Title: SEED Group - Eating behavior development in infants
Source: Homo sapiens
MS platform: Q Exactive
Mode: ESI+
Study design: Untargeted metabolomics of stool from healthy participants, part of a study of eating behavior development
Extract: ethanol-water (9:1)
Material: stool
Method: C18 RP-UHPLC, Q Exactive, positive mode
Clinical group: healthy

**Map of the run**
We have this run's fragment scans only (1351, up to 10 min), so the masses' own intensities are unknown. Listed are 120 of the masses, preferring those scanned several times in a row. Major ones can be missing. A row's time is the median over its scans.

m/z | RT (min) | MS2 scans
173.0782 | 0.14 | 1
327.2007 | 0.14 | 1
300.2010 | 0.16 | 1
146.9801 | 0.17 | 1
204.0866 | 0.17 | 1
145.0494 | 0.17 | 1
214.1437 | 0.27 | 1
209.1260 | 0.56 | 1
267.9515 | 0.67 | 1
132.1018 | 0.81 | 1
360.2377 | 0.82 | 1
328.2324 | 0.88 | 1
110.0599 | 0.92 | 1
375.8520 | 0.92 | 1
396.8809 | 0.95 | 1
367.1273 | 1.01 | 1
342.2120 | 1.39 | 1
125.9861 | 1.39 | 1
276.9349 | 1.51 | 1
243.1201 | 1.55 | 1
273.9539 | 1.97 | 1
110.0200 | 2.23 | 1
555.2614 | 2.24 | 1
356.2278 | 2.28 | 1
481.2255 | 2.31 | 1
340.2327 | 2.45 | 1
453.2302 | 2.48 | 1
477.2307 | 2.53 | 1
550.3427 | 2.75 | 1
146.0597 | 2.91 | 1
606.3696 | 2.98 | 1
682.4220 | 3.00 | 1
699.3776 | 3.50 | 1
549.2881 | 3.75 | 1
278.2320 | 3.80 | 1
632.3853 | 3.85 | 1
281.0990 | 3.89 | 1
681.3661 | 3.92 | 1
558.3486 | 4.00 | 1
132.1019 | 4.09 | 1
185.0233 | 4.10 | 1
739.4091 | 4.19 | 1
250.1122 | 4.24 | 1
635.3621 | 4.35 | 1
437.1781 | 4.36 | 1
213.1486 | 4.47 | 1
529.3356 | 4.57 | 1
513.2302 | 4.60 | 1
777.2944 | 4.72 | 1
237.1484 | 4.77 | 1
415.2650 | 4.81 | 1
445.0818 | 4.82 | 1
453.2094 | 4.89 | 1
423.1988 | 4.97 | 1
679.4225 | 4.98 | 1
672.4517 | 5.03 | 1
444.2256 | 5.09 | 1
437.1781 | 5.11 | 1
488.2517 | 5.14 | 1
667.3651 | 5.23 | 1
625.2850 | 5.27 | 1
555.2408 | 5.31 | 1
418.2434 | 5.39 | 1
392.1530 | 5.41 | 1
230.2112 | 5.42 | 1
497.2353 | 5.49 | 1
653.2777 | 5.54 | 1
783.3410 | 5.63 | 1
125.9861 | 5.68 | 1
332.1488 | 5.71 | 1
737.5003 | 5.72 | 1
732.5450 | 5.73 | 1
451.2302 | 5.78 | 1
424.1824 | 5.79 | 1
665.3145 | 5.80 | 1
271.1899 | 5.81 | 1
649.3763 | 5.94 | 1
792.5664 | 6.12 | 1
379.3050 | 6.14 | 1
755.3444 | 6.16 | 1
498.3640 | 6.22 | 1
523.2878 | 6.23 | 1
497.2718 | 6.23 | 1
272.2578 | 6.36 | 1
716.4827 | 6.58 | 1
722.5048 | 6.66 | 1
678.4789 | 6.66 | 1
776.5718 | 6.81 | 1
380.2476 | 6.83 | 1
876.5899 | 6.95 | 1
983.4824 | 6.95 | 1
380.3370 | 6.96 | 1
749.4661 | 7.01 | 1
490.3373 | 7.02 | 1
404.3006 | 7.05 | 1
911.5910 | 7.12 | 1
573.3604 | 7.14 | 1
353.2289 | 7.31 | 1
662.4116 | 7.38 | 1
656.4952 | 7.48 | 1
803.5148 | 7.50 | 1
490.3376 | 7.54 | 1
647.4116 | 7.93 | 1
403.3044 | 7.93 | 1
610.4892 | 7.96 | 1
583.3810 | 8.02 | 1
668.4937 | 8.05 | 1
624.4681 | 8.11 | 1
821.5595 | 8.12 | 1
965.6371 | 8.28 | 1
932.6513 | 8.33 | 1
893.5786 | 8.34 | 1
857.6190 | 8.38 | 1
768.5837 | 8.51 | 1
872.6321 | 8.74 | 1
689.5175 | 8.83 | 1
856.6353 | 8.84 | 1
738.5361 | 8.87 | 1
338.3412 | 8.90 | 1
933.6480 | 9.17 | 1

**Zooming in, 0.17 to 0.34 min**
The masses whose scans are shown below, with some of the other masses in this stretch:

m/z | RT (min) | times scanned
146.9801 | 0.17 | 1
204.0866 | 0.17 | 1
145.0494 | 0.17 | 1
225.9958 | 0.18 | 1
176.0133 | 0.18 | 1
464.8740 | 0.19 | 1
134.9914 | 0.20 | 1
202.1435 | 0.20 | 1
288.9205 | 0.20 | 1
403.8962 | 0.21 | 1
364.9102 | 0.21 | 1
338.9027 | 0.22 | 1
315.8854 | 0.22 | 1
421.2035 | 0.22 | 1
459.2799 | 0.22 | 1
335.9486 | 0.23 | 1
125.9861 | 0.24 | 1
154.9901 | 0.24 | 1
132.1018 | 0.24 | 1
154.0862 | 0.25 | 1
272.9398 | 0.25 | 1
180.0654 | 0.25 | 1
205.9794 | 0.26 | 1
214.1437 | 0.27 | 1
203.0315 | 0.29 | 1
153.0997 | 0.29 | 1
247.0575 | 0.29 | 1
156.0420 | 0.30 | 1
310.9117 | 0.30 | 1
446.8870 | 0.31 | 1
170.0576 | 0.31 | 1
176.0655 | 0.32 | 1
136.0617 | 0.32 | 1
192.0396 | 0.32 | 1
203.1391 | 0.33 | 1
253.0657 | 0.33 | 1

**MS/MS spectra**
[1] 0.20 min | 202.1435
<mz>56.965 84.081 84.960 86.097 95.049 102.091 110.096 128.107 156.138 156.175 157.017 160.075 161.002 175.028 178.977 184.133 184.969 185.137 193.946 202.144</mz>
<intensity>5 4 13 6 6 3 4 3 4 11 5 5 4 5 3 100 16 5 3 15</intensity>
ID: Ion formula probably C10H20NO3+.
Peak formulas, by exact mass:
202.144: C10H20NO3+ precursor
184.133: C10H18NO2+
110.096: C7H12N+
95.049: C6H7O+
86.097: C5H12N+

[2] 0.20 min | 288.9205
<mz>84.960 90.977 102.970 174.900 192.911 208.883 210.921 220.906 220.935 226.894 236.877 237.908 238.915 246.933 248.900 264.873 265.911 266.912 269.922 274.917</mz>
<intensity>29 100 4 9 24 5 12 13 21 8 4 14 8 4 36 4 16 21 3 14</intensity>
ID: Reads as inorganic or metal-containing ion.

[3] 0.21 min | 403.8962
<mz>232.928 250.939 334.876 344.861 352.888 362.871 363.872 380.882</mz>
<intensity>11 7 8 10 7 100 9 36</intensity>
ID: Reads as inorganic or metal-containing ion.

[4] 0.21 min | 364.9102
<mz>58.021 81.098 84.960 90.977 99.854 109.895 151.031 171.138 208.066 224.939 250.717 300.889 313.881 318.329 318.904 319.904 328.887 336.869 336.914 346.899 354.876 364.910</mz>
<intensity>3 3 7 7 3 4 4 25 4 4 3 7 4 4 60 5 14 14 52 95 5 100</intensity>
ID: Reads as inorganic or metal-containing ion.

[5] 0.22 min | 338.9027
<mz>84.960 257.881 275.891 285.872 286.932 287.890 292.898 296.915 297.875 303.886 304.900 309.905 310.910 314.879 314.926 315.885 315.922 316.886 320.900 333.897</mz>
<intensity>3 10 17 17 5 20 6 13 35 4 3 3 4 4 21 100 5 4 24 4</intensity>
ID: Reads as inorganic or metal-containing ion.

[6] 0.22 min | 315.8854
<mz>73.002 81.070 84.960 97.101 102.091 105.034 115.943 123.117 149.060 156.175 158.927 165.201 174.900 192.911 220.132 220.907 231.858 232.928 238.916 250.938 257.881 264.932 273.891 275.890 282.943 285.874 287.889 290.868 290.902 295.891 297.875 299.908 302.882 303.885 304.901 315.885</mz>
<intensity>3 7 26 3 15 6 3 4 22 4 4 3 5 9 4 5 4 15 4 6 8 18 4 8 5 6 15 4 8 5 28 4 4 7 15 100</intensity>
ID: Reads as inorganic or metal-containing ion.

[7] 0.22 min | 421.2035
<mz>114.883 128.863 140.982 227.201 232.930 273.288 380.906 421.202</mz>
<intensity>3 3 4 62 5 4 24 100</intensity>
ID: C17H34NaO10+; most likely C17H34O10 as [M+Na]+. No structure assigned. Another ion of the same compound would help confirm this.
Peak formulas, by exact mass:
421.202: C17H34NaO10+ precursor
227.201: C14H27O2+

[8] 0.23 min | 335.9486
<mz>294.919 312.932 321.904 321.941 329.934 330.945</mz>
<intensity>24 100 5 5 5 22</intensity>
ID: Reads as inorganic or metal-containing ion.

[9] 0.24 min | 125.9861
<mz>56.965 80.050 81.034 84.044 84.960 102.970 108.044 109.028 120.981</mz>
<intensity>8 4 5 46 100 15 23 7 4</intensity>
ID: Reads as calcium adduct ion (CaC3H4NO2+).

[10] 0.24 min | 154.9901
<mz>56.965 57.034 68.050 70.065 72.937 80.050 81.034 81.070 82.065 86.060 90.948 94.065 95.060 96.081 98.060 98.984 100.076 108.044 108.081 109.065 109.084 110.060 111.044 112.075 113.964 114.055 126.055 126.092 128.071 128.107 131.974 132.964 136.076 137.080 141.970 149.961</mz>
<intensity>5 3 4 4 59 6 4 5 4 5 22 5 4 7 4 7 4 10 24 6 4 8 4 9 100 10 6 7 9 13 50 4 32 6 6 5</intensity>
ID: Reads as iron adduct ion (FeC4H7N2O+). This scan alone may not settle the call.

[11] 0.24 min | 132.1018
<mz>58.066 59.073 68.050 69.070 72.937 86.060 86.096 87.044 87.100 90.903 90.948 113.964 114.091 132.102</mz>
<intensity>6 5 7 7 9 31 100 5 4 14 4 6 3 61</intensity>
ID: Tentatively Leucine, CC(C)CC(N)C(=O)O or a related isomer (C6H13NO2, [M+H]+). Likely class: Carboxylic acids and derivatives.
Peak formulas, by exact mass:
132.102: C6H14NO2+ precursor
87.044: C4H7O2+
86.096: C5H12N+
86.060: C4H8NO+
69.070: C5H9+
68.050: C4H6N+
58.066: C3H8N+

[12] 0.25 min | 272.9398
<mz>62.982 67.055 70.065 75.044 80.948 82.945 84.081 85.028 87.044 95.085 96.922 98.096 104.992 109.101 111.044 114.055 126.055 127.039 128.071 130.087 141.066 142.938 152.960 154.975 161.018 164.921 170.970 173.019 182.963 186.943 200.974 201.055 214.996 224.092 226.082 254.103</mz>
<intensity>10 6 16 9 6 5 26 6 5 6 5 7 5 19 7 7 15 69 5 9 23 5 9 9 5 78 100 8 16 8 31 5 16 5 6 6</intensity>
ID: Small ions: 70.065 C4H8N+, 67.055 C5H7+. Possible markers: 70.065 (proline immonium).

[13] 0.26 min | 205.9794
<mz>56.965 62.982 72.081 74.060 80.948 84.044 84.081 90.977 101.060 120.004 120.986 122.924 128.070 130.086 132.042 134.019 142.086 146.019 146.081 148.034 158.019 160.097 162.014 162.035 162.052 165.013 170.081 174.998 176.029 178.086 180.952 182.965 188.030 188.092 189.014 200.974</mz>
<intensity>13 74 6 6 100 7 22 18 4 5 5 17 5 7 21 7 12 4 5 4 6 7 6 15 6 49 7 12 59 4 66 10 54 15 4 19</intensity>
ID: No confident match or formula.

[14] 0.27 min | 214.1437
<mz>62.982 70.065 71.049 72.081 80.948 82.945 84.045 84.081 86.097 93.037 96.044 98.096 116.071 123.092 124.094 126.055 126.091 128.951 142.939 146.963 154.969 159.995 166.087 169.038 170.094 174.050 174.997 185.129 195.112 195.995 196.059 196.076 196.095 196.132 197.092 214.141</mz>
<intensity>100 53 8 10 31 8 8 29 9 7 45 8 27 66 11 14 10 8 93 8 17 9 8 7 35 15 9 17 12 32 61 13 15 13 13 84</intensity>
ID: C11H20NO3+; most likely C11H19NO3 as [M+H]+. No structure assigned.

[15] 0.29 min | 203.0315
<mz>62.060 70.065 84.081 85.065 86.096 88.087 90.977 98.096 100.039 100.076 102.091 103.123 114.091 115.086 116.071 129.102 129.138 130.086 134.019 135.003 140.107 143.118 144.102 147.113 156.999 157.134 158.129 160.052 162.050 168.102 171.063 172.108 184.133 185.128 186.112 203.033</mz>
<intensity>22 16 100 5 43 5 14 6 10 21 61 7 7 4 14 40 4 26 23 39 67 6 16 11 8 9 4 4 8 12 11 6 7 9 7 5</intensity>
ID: Small ions: 100.039 C4H6NO2+, 70.065 C4H8N+. Possible markers: 70.065 (proline immonium).

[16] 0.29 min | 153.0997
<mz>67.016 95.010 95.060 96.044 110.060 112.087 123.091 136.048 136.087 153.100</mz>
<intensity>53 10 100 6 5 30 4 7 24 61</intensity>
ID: Composition C6H14N2NaO+; not identified further. Another ion of the same compound would help confirm this.

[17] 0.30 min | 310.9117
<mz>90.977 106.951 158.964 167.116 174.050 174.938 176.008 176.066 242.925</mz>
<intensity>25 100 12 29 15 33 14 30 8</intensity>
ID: Reads as inorganic or metal-containing ion.

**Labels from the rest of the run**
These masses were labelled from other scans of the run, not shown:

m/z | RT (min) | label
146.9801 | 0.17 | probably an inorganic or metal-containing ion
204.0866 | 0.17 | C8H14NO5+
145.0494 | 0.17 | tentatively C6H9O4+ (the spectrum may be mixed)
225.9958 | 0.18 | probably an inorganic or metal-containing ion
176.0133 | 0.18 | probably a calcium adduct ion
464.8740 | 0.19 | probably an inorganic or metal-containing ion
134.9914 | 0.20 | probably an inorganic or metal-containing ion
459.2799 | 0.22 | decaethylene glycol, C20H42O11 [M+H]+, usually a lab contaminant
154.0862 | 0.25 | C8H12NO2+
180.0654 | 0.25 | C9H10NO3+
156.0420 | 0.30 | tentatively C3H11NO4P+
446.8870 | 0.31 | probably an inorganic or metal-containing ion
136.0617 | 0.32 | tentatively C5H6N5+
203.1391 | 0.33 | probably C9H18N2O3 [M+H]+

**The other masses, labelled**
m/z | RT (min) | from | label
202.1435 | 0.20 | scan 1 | tentatively C10H20NO3+
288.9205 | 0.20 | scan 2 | probably an inorganic or metal-containing ion
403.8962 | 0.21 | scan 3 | probably an inorganic or metal-containing ion
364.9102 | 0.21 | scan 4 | probably an inorganic or metal-containing ion
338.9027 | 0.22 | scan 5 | probably an inorganic or metal-containing ion
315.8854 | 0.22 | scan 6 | probably an inorganic or metal-containing ion
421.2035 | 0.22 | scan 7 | probably C17H34O10 [M+Na]+
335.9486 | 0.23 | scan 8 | probably an inorganic or metal-containing ion
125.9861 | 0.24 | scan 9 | probably a calcium adduct ion
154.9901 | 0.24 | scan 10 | probably an iron adduct ion
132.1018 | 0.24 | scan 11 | tentatively Leucine or an isomer, C6H13NO2 [M+H]+
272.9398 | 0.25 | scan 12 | unassigned
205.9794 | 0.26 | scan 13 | unassigned
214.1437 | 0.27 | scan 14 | probably C11H19NO3 [M+H]+
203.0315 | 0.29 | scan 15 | unassigned
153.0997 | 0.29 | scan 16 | probably C6H14N2NaO+
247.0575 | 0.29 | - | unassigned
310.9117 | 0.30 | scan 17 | probably an inorganic or metal-containing ion
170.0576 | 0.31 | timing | probably [M+K]+ of the molecule that gives 132.1018 (tentatively Leucine or an isomer)
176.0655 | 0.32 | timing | probably [M+2Na-H]+ of the molecule that gives 132.1018 (tentatively Leucine or an isomer)
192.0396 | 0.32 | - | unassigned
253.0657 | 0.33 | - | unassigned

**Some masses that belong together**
- At 0.24 min, 3 masses probably come from one molecule, tentatively Leucine or an isomer (C6H13NO2): 132.1018 [M+H]+, 170.0576 [M+K]+ and 176.0655 [M+2Na-H]+.